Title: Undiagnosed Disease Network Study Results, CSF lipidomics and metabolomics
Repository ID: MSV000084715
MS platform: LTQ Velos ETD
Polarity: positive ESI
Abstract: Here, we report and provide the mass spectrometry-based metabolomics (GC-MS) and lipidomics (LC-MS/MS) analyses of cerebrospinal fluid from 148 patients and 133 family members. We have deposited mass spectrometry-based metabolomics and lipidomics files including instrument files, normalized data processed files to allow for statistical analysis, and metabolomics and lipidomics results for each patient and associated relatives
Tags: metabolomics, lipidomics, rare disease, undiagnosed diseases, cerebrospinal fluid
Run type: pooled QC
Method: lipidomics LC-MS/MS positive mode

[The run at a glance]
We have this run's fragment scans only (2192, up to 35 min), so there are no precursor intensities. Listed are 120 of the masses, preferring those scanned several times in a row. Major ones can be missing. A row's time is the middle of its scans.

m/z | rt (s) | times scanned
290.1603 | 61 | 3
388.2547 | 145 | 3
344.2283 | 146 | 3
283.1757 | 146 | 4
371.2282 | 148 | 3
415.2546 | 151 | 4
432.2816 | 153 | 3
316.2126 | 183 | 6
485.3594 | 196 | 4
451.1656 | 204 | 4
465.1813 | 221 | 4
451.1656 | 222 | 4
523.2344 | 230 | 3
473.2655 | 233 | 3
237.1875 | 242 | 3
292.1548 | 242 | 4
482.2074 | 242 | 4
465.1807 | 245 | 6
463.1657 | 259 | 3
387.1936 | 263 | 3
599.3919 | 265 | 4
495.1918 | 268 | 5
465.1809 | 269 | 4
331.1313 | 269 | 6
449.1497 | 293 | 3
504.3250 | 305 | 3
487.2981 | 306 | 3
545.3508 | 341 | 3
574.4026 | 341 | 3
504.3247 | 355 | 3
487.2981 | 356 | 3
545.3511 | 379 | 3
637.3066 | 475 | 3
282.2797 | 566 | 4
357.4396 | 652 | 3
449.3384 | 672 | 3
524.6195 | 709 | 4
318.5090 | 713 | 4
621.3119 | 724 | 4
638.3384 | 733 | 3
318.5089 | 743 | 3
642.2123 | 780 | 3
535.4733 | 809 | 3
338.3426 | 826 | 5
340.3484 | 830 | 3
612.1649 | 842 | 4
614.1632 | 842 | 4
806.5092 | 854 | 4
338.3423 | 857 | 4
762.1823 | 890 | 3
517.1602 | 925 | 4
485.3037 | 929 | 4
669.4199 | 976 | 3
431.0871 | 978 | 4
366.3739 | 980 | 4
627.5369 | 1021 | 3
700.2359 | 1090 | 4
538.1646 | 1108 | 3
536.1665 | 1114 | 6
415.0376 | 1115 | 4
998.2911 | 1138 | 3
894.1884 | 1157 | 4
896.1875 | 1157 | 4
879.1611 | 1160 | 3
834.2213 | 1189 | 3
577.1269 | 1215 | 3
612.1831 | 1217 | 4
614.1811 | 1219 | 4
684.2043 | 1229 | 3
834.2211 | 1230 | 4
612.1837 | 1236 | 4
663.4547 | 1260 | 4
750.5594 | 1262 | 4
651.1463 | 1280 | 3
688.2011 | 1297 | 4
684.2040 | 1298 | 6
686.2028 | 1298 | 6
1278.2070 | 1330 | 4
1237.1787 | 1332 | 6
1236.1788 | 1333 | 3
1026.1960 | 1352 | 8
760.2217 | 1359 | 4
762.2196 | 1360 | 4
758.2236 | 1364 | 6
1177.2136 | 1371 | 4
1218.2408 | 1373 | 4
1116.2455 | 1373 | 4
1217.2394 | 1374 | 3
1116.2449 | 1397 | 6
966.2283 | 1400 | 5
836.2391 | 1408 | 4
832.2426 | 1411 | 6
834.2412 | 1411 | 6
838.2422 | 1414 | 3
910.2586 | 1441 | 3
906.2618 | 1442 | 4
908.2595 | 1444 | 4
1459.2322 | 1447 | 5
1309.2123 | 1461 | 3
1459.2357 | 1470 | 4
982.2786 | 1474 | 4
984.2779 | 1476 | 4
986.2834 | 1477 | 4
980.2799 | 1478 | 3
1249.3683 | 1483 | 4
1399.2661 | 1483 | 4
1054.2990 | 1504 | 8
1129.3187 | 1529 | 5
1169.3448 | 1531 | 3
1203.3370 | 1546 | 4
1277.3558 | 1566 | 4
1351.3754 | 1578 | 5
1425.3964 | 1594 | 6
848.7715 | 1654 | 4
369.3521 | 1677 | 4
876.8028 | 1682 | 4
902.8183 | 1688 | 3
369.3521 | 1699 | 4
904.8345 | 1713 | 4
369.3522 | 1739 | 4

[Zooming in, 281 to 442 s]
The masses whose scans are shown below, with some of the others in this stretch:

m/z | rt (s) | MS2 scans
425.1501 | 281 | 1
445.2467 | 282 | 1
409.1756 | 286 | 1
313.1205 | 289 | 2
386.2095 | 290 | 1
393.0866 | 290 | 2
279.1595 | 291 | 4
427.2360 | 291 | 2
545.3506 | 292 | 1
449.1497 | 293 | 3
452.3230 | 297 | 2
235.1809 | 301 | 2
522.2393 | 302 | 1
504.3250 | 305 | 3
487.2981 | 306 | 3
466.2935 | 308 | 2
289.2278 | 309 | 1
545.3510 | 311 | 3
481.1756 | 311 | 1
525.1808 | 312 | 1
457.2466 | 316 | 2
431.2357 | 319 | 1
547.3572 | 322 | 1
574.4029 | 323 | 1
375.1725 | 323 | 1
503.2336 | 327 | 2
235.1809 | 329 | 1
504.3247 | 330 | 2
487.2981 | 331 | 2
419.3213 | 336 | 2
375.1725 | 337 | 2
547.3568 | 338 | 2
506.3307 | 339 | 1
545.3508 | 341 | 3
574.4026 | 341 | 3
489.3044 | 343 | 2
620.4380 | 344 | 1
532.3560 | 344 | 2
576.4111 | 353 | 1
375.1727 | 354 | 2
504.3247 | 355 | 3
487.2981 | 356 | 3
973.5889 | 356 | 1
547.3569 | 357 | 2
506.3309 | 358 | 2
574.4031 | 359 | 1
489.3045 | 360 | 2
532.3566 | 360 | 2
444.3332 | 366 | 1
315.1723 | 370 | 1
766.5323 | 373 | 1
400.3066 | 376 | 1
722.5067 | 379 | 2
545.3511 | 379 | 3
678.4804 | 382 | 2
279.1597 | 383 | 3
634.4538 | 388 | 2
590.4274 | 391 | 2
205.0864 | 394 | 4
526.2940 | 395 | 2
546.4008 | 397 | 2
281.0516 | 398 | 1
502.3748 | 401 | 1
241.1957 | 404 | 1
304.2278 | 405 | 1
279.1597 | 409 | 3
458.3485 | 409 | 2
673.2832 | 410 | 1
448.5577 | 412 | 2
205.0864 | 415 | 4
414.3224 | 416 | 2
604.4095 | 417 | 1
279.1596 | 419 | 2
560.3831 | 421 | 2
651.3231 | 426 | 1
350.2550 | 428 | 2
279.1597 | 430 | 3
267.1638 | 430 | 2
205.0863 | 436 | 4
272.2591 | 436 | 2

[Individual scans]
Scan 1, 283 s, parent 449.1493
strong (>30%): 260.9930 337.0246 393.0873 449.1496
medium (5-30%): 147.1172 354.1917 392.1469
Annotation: Neutral losses: C4H8 to 393.0873. Fragments with one fitting formula: 147.1172 C11H15+.

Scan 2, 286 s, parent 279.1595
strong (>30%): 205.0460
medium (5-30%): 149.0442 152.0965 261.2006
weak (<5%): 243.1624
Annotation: Ion formula C16H23O4+; adduct and structure open. A better scan would help confirm this. Much of the strong signal is not assigned to this ion.

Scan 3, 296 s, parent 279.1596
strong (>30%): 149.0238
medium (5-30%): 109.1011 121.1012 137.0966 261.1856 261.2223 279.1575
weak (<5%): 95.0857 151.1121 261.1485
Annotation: Likely formula C16H22O4 ([M+H]+, ion C16H23O4+). Class: Benzene and substituted derivatives.
Peaks:
279.1575 C16H23O4+ (precursor)
261.1485 C16H21O3+
151.1121 C10H15O+
149.0238 C8H5O3+
137.0966 C9H13O+
121.1012 C9H13+
109.1011 C8H13+
95.0857 C7H11+

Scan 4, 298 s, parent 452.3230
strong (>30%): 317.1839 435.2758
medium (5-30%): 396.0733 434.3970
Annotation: Ion formula C22H46NO8+; adduct and structure open. A better scan would help confirm this. Much of the strong signal is not assigned to this ion.

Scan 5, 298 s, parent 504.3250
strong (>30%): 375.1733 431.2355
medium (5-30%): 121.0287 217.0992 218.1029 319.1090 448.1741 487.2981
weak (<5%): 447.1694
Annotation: Ion formula probably C29H47NO4P+.
Structure candidates for C29H43O4P [M+NH4]+, most likely first:
CC(C)(C)c1cc2c(c(C(C)(C)C)c1)OP(=O)(O)Oc1c(cc(C(C)(C)C)cc1C(C)(C)C)C2 (0.47)
none of these (0.53)
Peaks:
487.2981 C29H44O4P+
431.2355 C25H36O4P+
375.1733 C21H28O4P+
217.0992 C10H18O3P+

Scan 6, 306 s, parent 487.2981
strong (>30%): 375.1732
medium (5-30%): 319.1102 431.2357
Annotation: [M+H]+ of C29H43O4P; best candidate, uncertain: CC(C)(C)c1cc2c(c(C(C)(C)C)c1)OP(=O)(O)Oc1c(cc(C(C)(C)C)cc1C(C)(C)C)C2. Class: Organic phosphoric acids and derivatives.
Structure candidates for C29H43O4P [M+H]+, most likely first:
CC(C)(C)c1cc2c(c(C(C)(C)C)c1)OP(=O)(O)Oc1c(cc(C(C)(C)C)cc1C(C)(C)C)C2 (0.54)
CC(C)(C)c1ccc2c(C(C)(C)C)c1Cc1c(C(C)(C)C)ccc(c1C(C)(C)C)OP(=O)(O)O2 (0.04)
COP1(=O)Oc2c(cc(C(C)(C)C)cc2C(C)(C)C)-c2cc(C(C)(C)C)cc(C(C)(C)C)c2O1 (0.04)
CC(C)(C)c1cc2c(c(C(C)(C)C)c1)Cc1c(cc(C(C)(C)C)cc1C(C)(C)C)OP(=O)(O)O2 (0.04)
none of these (0.34)
Peaks:
431.2357 C25H36O4P+
375.1732 C21H28O4P+
319.1102 C17H20O4P+

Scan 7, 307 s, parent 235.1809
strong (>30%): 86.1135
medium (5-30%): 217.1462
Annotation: Ion formula probably C14H23N2O+. Much of the strong signal is not assigned to this ion.

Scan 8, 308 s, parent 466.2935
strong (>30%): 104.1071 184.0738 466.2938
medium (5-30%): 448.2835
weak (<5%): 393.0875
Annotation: LPC 14:1, C22H44NO7P, [M+H]+; lysophosphatidylcholine by its class-specific fragments. Double-bond position and branching are not determined.
Peaks:
466.2938 C22H45NO7P+ (precursor)
448.2835 C22H43NO6P+
184.0738 C5H15NO4P+
104.1071 C5H14NO+

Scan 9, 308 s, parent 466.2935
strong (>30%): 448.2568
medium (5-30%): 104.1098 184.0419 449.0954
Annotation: Ion formula C22H45NO7P+; adduct and structure open. A better scan would help confirm this.

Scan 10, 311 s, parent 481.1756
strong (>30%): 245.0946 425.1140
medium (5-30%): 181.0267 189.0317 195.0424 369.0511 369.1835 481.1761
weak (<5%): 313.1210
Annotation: Candidate ion formulas, none certain: C20H35O9P2+ 0.48; C25H31NaO6P+ 0.23. Neutral losses: C4H8 to 425.1140.

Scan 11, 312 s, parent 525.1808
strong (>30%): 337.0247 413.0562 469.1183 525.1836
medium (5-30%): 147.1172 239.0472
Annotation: Ion formula probably C25H35O8P2+.
Structure candidates for C25H34O8P2 [M+H]+, most likely first:
CC(C)(C)c1ccc(OP2(=O)OCC3(COP(=O)(Oc4ccccc4)OC3)CO2)c(C(C)(C)C)c1 (in silico) (0.13)
none of these (0.87)
Peaks:
525.1836 C25H35O8P2+ (precursor)
469.1183 C21H27O8P2+
413.0562 C17H19O8P2+
337.0247 C11H15O8P2+
239.0472 C11H12O4P+
147.1172 C11H15+

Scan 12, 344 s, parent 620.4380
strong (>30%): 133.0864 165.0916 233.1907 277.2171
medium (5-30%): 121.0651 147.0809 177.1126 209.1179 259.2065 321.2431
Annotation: Likely formula C32H58O10 ([M+NH4]+, ion C32H62NO10+). Class: Benzene and substituted derivatives.
Structure candidates for C32H58O10 [M+NH4]+, most likely first:
Igepal CA, CC(C)(C)CC(C)(C)c1ccc(OCCOCCOCCOCCOCCOCCOCCOCCOCCO)cc1 (0.44)
CCCCCCCCc1ccc(OCCOCCOCCOCCOCCOCCOCCOCCOCCO)cc1 (0.14)
none of these (0.42)
Peaks:
321.2431 C20H33O3+
277.2171 C18H29O2+
259.2065 C18H27O+
233.1907 C16H25O+
209.1179 C12H17O3+
177.1126 C8H17O4+
165.0916 C10H13O2+
147.0809 C10H11O+
133.0864 C6H13O3+
121.0651 C8H9O+

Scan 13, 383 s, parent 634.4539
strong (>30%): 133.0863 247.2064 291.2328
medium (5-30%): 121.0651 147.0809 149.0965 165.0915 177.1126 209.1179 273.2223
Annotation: [M+NH4]+ of C33H60O10; best candidate, uncertain: Nonoxynol-9, CCCCCCCCCc1ccc(OCCOCCOCCOCCOCCOCCOCCOCCOCCO)cc1. Class: Phenol ethers.
Structure candidates for C33H60O10 [M+NH4]+, most likely first:
Nonoxynol-9, CCCCCCCCCc1ccc(OCCOCCOCCOCCOCCOCCOCCOCCOCCO)cc1 (0.52)
CCC(C)CCC(CC)c1ccc(OCCOCCOCCOCCOCCOCCOCCOCCOCCO)cc1 (0.07)
CCC(C)CC(C)(CC)c1ccc(OCCOCCOCCOCCOCCOCCOCCOCCOCCO)cc1 (0.06)
CCCCCCC(C)(C)c1ccc(OCCOCCOCCOCCOCCOCCOCCOCCOCCO)cc1 (0.05)
none of these (0.30)
Peaks:
291.2328 C19H31O2+
273.2223 C19H29O+
247.2064 C17H27O+
209.1179 C12H17O3+
177.1126 C8H17O4+
165.0915 C10H13O2+
149.0965 C10H13O+
147.0809 C10H11O+
133.0863 C6H13O3+
121.0651 C8H9O+

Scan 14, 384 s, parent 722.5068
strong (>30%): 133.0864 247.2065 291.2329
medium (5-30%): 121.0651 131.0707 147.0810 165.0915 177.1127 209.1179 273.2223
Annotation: Tentatively CCCCCCCCCc1ccc(OCCOCCOCCOCCOCCOCCOCCOCCOCCOCCOCCO)cc1 or a related isomer (C37H68O12, [M+NH4]+). Class: Phenol ethers.
Structure candidates for C37H68O12 [M+NH4]+, most likely first:
CCCCCCCCCc1ccc(OCCOCCOCCOCCOCCOCCOCCOCCOCCOCCOCCO)cc1 (0.39)
CCCCCCC(C)(C)c1ccc(OCCOCCOCCOCCOCCOCCOCCOCCOCCOCCOCCO)cc1 (0.05)
CCC(C)CCC(CC)c1ccc(OCCOCCOCCOCCOCCOCCOCCOCCOCCOCCOCCO)cc1 (0.05)
CCCCCC(C)(CC)c1ccc(OCCOCCOCCOCCOCCOCCOCCOCCOCCOCCOCCO)cc1 (0.04)
none of these (0.47)
Peaks:
291.2329 C19H31O2+
273.2223 C19H29O+
247.2065 C17H27O+
209.1179 C12H17O3+
177.1127 C8H17O4+
165.0915 C10H13O2+
147.0810 C10H11O+
133.0864 C6H13O3+
131.0707 C6H11O3+
121.0651 C8H9O+

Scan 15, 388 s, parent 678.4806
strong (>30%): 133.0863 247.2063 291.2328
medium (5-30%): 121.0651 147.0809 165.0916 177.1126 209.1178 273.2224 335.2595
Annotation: Tentatively CCCCCCCCCc1ccc(OCCOCCOCCOCCOCCOCCOCCOCCOCCOCCO)cc1 or a related isomer (C35H64O11, [M+NH4]+). Class: Phenol ethers.
Structure candidates for C35H64O11 [M+NH4]+, most likely first:
CCCCCCCCCc1ccc(OCCOCCOCCOCCOCCOCCOCCOCCOCCOCCO)cc1 (0.34)
CC(C)CC(C)CC(C)c1ccc(OCCOCCOCCOCCOCCOCCOCCOCCOCCOCCO)cc1 (0.06)
CCC(C)CCC(CC)c1ccc(OCCOCCOCCOCCOCCOCCOCCOCCOCCOCCO)cc1 (0.06)
CCCCCCC(C)(C)c1ccc(OCCOCCOCCOCCOCCOCCOCCOCCOCCOCCO)cc1 (0.04)
CC(C)CCCCCCc1ccc(OCCOCCOCCOCCOCCOCCOCCOCCOCCOCCO)cc1 (0.03)
none of these (0.47)
Peaks:
335.2595 C21H35O3+
291.2328 C19H31O2+
273.2224 C19H29O+
247.2063 C17H27O+
209.1178 C12H17O3+
177.1126 C8H17O4+
165.0916 C10H13O2+
147.0809 C10H11O+
133.0863 C6H13O3+
121.0651 C8H9O+

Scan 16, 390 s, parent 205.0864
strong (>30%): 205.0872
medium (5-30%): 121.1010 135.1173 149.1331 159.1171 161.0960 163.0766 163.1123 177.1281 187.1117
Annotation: Ion formula probably C12H13O3+. A better scan would help confirm this.

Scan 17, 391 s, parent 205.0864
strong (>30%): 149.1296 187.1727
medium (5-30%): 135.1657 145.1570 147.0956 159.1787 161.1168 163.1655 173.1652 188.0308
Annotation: Ion formula probably C12H13O3+. A better scan would help confirm this. Much of the strong signal is not assigned to this ion.

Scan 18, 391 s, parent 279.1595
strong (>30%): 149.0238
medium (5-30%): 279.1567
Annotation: Likely formula C16H22O4 ([M+H]+, ion C16H23O4+). Class: Benzene and substituted derivatives.
Structure candidates for C16H22O4 [M+H]+, most likely first:
Dibutyl phthalate, CCCCOC(=O)c1ccccc1C(=O)OCCCC (0.17)
Diisobutyl phthalate, CC(C)COC(=O)c1ccccc1C(=O)OCC(C)C (0.07)
Octyl hydrogen phthalate, CCCCCCCCOC(=O)c1ccccc1C(=O)O (0.06)
none of these (0.70)
Peaks:
279.1567 C16H23O4+ (precursor)
149.0238 C8H5O3+

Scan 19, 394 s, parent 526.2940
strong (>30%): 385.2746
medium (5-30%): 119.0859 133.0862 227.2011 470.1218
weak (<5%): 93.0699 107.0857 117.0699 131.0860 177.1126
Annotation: Fragments are those of a lysophosphatidylethanolamine. Mass fits LPE 22:6, C27H44NO7P, as [M+H]+.
Peaks:
385.2746 C25H37O3+
227.2011 C14H27O2+
131.0860 C10H11+
119.0859 C9H11+
117.0699 C9H9+
107.0857 C8H11+
93.0699 C7H9+

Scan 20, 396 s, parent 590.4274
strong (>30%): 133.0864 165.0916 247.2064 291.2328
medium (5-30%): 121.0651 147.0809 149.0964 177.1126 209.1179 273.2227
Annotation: Tentatively CCCCCCCCCc1ccc(OCCOCCOCCOCCOCCOCCOCCOCCO)cc1 or a related isomer (C31H56O9, [M+NH4]+).
Structure candidates for C31H56O9 [M+NH4]+, most likely first:
CCCCCCCCCc1ccc(OCCOCCOCCOCCOCCOCCOCCOCCO)cc1 (0.32)
CCCCCCC(C)(C)c1ccc(OCCOCCOCCOCCOCCOCCOCCOCCO)cc1 (0.06)
CCC(C)CCC(CC)c1ccc(OCCOCCOCCOCCOCCOCCOCCOCCO)cc1 (0.04)
CCCCC(CCCC)c1ccc(OCCOCCOCCOCCOCCOCCOCCOCCO)cc1 (0.04)
CCCCCC(C)(CC)c1ccc(OCCOCCOCCOCCOCCOCCOCCOCCO)cc1 (0.03)
none of these (0.51)
Peaks:
291.2328 C19H31O2+
273.2227 C19H29O+
247.2064 C17H27O+
209.1179 C12H17O3+
165.0916 C10H13O2+
149.0964 C10H13O+
147.0809 C10H11O+
121.0651 C8H9O+

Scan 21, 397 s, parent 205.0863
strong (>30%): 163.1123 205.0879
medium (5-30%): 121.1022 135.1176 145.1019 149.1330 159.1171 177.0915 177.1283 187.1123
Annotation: Ion formula probably C12H13O3+. A better scan would help confirm this.

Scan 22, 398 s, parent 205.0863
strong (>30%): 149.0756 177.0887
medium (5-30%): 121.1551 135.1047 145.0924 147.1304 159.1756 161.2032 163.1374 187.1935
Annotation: Ion formula probably C12H13O3+. A better scan would help confirm this. Much of the strong signal is not assigned to this ion.

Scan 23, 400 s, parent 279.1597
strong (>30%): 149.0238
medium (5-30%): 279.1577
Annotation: Tentatively Dibutyl phthalate, CCCCOC(=O)c1ccccc1C(=O)OCCCC or a related isomer (C16H22O4, [M+H]+). Class: Benzene and substituted derivatives.
Peaks:
279.1577 C16H23O4+ (precursor)
149.0238 C8H5O3+

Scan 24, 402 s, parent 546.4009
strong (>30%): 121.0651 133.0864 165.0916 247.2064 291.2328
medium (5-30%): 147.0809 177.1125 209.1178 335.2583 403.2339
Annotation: Tentatively CCCCCCCCCc1ccc(OCCOCCOCCOCCOCCOCCOCCO)cc1 or a related isomer (C29H52O8, [M+NH4]+).
Structure candidates for C29H52O8 [M+NH4]+, most likely first:
CCCCCCCCCc1ccc(OCCOCCOCCOCCOCCOCCOCCO)cc1 (0.21)
CCCCCCC(C)(C)c1ccc(OCCOCCOCCOCCOCCOCCOCCO)cc1 (0.17)
none of these (0.62)
Peaks:
403.2339 C20H35O8+
291.2328 C19H31O2+
247.2064 C17H27O+
209.1178 C12H17O3+
165.0916 C10H13O2+
147.0809 C10H11O+
121.0651 C8H9O+

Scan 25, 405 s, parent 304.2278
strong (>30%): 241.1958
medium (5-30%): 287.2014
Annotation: Ion formula C19H30NO2+; adduct and structure open.
Peaks:
287.2014 C19H27O2+
241.1958 C18H25+

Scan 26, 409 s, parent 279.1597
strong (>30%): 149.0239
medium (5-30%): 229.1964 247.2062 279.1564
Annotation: Likely formula C16H22O4 ([M+H]+, ion C16H23O4+). Class: Benzene and substituted derivatives.
Structure candidates for C16H22O4 [M+H]+, most likely first:
Dibutyl phthalate, CCCCOC(=O)c1ccccc1C(=O)OCCCC (0.16)
Diisobutyl phthalate, CC(C)COC(=O)c1ccccc1C(=O)OCC(C)C (0.08)
Octyl hydrogen phthalate, CCCCCCCCOC(=O)c1ccccc1C(=O)O (0.06)
none of these (0.70)
Peaks:
149.0239 C8H5O3+

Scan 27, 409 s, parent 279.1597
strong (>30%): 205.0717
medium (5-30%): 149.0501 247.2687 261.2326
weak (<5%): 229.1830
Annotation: Ion formula C16H23O4+; adduct and structure open. A better scan would help confirm this. Much of the strong signal is not assigned to this ion.

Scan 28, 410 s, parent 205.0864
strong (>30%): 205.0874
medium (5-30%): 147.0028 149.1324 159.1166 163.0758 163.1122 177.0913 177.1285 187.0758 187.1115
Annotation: Ion formula probably C12H13O3+. A better scan would help confirm this.

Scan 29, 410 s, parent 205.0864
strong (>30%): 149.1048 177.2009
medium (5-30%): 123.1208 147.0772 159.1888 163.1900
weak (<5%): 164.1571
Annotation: Ion formula C12H13O3+; adduct and structure open. A better scan would help confirm this. Much of the strong signal is not assigned to this ion.

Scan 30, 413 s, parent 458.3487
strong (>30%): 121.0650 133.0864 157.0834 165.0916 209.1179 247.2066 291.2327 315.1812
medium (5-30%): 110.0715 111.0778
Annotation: Likely formula C25H44O6 ([M+NH4]+, ion C25H48NO6+). Class: Benzene and substituted derivatives.
Structure candidates for C25H44O6 [M+NH4]+, most likely first:
CCCCCCC(C)(C)c1ccc(OCCOCCOCCOCCOCCO)cc1 (0.43)
CCCCCCCCCc1ccc(OCCOCCOCCOCCOCCO)cc1 (0.11)
CCCCCC(C)(CC)c1ccc(OCCOCCOCCOCCOCCO)cc1 (0.04)
CCC(C)CCC(CC)c1ccc(OCCOCCOCCOCCOCCO)cc1 (0.04)
none of these (0.38)
Peaks:
315.1812 C16H27O6+
247.2066 C17H27O+
209.1179 C12H17O3+
165.0916 C10H13O2+
121.0650 C8H9O+

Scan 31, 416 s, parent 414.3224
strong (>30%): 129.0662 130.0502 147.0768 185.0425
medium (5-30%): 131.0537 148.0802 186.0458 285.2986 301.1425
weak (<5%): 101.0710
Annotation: Tentatively Glu-C18:0, CCCCCCCCCCCCCCCCCC(=O)NC(CCC(=O)O)C(=O)O or a related isomer (C23H43NO5, [M+H]+).

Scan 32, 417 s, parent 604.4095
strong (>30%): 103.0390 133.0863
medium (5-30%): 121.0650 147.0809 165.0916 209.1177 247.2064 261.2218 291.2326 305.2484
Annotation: [M+NH4]+ of C31H54O10; best candidate, uncertain: CCCCCCCCCc1ccc(OCCOCCOCCOCCOCCOCCOCCOCC(=O)O)cc1.
Structure candidates for C31H54O10 [M+NH4]+, most likely first:
CCCCCCCCCc1ccc(OCCOCCOCCOCCOCCOCCOCCOCC(=O)O)cc1 (0.64)
CCC(C)CCC(CC)c1ccc(OCCOCCOCCOCCOCCOCCOCCOCC(=O)O)cc1 (0.06)
none of these (0.30)
Peaks:
305.2484 C20H33O2+
291.2326 C19H31O2+
261.2218 C18H29O+
247.2064 C17H27O+
209.1177 C12H17O3+
165.0916 C10H13O2+
147.0809 C10H11O+
133.0863 C6H13O3+
121.0650 C8H9O+
103.0390 C4H7O3+

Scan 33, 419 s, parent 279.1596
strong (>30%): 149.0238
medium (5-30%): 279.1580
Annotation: Tentatively Dibutyl phthalate, CCCCOC(=O)c1ccccc1C(=O)OCCCC or a related isomer (C16H22O4, [M+H]+). Class: Benzene and substituted derivatives.
Peaks:
279.1580 C16H23O4+ (precursor)
149.0238 C8H5O3+

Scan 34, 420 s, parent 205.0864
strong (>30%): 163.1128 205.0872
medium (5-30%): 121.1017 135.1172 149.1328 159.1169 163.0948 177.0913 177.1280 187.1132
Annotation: Ion formula probably C12H13O3+. A better scan would help confirm this.

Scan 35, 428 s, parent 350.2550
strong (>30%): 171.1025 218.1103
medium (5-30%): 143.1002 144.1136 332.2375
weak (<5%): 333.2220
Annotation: Fragments with one fitting formula: 144.1136 C6H14N3O+.

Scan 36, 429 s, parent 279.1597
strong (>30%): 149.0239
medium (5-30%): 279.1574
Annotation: Tentatively Dibutyl phthalate, CCCCOC(=O)c1ccccc1C(=O)OCCCC or a related isomer (C16H22O4, [M+H]+). Class: Benzene and substituted derivatives.
Peaks:
279.1574 C16H23O4+ (precursor)
149.0239 C8H5O3+

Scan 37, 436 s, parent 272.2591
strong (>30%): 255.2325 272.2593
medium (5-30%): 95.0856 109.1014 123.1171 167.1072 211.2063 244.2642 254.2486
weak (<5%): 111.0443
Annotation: Likely formula C16H33NO2 ([M+H]+, ion C16H34NO2+). Class: Organonitrogen compounds.
Structure candidates for C16H33NO2 [M+H]+, most likely first:
Myristoyl Ethanolamide, CCCCCCCCCCCCCC(=O)NCCO (0.17)
none of these (0.83)
Peaks:
272.2593 C16H34NO2+ (precursor)
255.2325 C16H31O2+
254.2486 C16H32NO+
244.2642 C15H34NO+
211.2063 C14H27O+
123.1171 C9H15+
109.1014 C8H13+
95.0856 C7H11+

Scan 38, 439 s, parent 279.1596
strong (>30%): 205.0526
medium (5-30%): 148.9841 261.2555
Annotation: Ion formula C16H23O4+; adduct and structure open. A better scan would help confirm this. Much of the strong signal is not assigned to this ion.

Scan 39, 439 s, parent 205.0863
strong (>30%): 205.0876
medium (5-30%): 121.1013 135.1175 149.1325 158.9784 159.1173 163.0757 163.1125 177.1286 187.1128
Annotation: Ion formula probably C12H13O3+. A better scan would help confirm this.

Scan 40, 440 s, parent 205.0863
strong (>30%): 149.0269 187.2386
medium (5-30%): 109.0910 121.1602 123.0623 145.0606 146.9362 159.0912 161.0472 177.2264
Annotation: Ion formula C12H13O3+; adduct and structure open. A better scan would help confirm this. Much of the strong signal is not assigned to this ion.

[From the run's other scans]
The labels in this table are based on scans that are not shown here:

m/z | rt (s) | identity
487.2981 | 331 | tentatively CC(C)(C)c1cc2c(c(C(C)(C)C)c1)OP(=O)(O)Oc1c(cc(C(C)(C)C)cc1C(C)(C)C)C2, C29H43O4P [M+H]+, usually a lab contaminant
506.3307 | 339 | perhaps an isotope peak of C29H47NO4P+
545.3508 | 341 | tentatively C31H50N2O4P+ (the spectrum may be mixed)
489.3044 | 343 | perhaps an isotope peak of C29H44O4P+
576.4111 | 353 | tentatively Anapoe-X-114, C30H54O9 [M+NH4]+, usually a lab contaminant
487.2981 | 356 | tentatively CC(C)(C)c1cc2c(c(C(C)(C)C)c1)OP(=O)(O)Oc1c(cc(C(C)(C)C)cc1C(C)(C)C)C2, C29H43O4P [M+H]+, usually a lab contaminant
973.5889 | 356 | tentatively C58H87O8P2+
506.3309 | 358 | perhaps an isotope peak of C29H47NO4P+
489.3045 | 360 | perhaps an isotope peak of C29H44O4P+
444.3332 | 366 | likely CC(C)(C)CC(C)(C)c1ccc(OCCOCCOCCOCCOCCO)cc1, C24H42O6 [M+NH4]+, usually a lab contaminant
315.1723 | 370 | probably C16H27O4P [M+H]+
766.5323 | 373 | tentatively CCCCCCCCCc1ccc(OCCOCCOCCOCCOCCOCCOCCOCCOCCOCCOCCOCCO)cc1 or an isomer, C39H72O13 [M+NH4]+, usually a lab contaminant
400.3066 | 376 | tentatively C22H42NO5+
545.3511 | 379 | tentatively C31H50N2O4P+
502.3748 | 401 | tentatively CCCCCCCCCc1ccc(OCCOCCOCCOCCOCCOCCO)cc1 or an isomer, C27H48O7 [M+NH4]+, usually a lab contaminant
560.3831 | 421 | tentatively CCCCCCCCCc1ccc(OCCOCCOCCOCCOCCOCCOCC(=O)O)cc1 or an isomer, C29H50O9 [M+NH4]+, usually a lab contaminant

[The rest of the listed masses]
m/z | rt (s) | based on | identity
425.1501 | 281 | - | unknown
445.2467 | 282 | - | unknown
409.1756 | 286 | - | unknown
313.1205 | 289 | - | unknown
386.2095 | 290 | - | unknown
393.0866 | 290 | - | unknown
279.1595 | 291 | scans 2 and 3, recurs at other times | probably C16H22O4 [M+H]+ (perhaps background, or a peak's tail)
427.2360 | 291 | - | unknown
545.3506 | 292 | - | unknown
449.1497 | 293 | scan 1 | unknown
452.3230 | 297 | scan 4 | probably C22H46NO8+ (the spectrum may be mixed)
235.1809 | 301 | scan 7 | tentatively C14H23N2O+ (the spectrum may be mixed)
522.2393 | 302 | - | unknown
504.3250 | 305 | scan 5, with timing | probably [M+NH4]+ of the molecule that gives 487.2981 (C29H43O4P), usually a lab contaminant
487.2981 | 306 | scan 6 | tentatively CC(C)(C)c1cc2c(c(C(C)(C)C)c1)OP(=O)(O)Oc1c(cc(C(C)(C)C)cc1C(C)(C)C)C2, C29H43O4P [M+H]+, usually a lab contaminant
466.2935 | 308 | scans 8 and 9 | LPC 14:1, C22H44NO7P [M+H]+
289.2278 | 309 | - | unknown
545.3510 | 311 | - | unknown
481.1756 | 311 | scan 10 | unknown
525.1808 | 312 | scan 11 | tentatively C25H35O8P2+
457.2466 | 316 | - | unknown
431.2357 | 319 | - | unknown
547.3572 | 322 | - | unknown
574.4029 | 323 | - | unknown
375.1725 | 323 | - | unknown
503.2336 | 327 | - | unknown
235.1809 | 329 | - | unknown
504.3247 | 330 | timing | probably [M+NH4]+ of the molecule that gives 487.2981 (C29H43O4P), usually a lab contaminant
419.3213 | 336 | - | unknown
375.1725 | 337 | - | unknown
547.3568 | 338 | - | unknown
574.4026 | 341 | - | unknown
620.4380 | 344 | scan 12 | probably C32H58O10 [M+NH4]+
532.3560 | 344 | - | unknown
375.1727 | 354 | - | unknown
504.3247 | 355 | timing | probably [M+NH4]+ of the molecule that gives 487.2981 (C29H43O4P), usually a lab contaminant
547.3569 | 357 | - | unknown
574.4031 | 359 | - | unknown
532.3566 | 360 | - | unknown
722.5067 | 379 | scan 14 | tentatively CCCCCCCCCc1ccc(OCCOCCOCCOCCOCCOCCOCCOCCOCCOCCOCCO)cc1 or an isomer, C37H68O12 [M+NH4]+, usually a lab contaminant
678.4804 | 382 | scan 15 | tentatively CCCCCCCCCc1ccc(OCCOCCOCCOCCOCCOCCOCCOCCOCCOCCO)cc1 or an isomer, C35H64O11 [M+NH4]+, usually a lab contaminant
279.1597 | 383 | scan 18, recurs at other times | probably C16H22O4 [M+H]+ (perhaps background, or a peak's tail)
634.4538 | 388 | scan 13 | tentatively Nonoxynol-9, C33H60O10 [M+NH4]+, usually a lab contaminant
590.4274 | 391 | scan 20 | tentatively CCCCCCCCCc1ccc(OCCOCCOCCOCCOCCOCCOCCOCCO)cc1 or an isomer, C31H56O9 [M+NH4]+, usually a lab contaminant
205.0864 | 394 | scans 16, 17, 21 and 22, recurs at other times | tentatively C12H13O3+ (perhaps background, or a peak's tail)
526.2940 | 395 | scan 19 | LPE 22:6, C27H44NO7P [M+H]+
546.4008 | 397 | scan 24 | tentatively CCCCCCCCCc1ccc(OCCOCCOCCOCCOCCOCCOCCO)cc1 or an isomer, C29H52O8 [M+NH4]+, usually a lab contaminant
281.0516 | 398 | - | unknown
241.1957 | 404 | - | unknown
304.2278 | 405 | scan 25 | C19H30NO2+
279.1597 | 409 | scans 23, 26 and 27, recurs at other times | tentatively Dibutyl phthalate or an isomer, C16H22O4 [M+H]+, usually a lab contaminant (perhaps background, or a peak's tail)
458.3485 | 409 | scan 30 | probably C25H44O6 [M+NH4]+, in a PEG-type series, so probably a contaminant
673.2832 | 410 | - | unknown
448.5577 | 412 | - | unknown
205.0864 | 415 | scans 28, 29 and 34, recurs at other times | tentatively C12H13O3+ (perhaps background, or a peak's tail)
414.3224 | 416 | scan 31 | tentatively Glu-C18:0 or an isomer, C23H43NO5 [M+H]+, though it lies in a PEG-type series
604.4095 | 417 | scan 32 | tentatively CCCCCCCCCc1ccc(OCCOCCOCCOCCOCCOCCOCCOCC(=O)O)cc1, C31H54O10 [M+NH4]+, usually a lab contaminant
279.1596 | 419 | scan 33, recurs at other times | tentatively Dibutyl phthalate or an isomer, C16H22O4 [M+H]+, usually a lab contaminant (perhaps background, or a peak's tail)
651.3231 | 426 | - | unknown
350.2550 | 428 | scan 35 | unknown
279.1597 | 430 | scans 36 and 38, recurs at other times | tentatively Dibutyl phthalate or an isomer, C16H22O4 [M+H]+, usually a lab contaminant (perhaps background, or a peak's tail)
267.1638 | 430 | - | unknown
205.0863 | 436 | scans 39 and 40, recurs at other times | tentatively C12H13O3+ (perhaps background, or a peak's tail)
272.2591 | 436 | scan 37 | probably C16H33NO2 [M+H]+

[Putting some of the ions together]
- At 306 s, 2 masses probably come from one molecule, tentatively CC(C)(C)c1cc2c(c(C(C)(C)C)c1)OP(=O)(O)Oc1c(cc(C(C)(C)C)cc1C(C)(C)C)C2 (C29H43O4P), usually a lab contaminant: 487.2981 [M+H]+ and 504.3250 [M+NH4]+.
- At 331 s, 2 masses probably come from one molecule, tentatively CC(C)(C)c1cc2c(c(C(C)(C)C)c1)OP(=O)(O)Oc1c(cc(C(C)(C)C)cc1C(C)(C)C)C2 (C29H43O4P), usually a lab contaminant: 487.2981 [M+H]+ and 504.3247 [M+NH4]+.
- At 356 s, 2 masses probably come from one molecule, tentatively CC(C)(C)c1cc2c(c(C(C)(C)C)c1)OP(=O)(O)Oc1c(cc(C(C)(C)C)cc1C(C)(C)C)C2 (C29H43O4P), usually a lab contaminant: 487.2981 [M+H]+ and 504.3247 [M+NH4]+.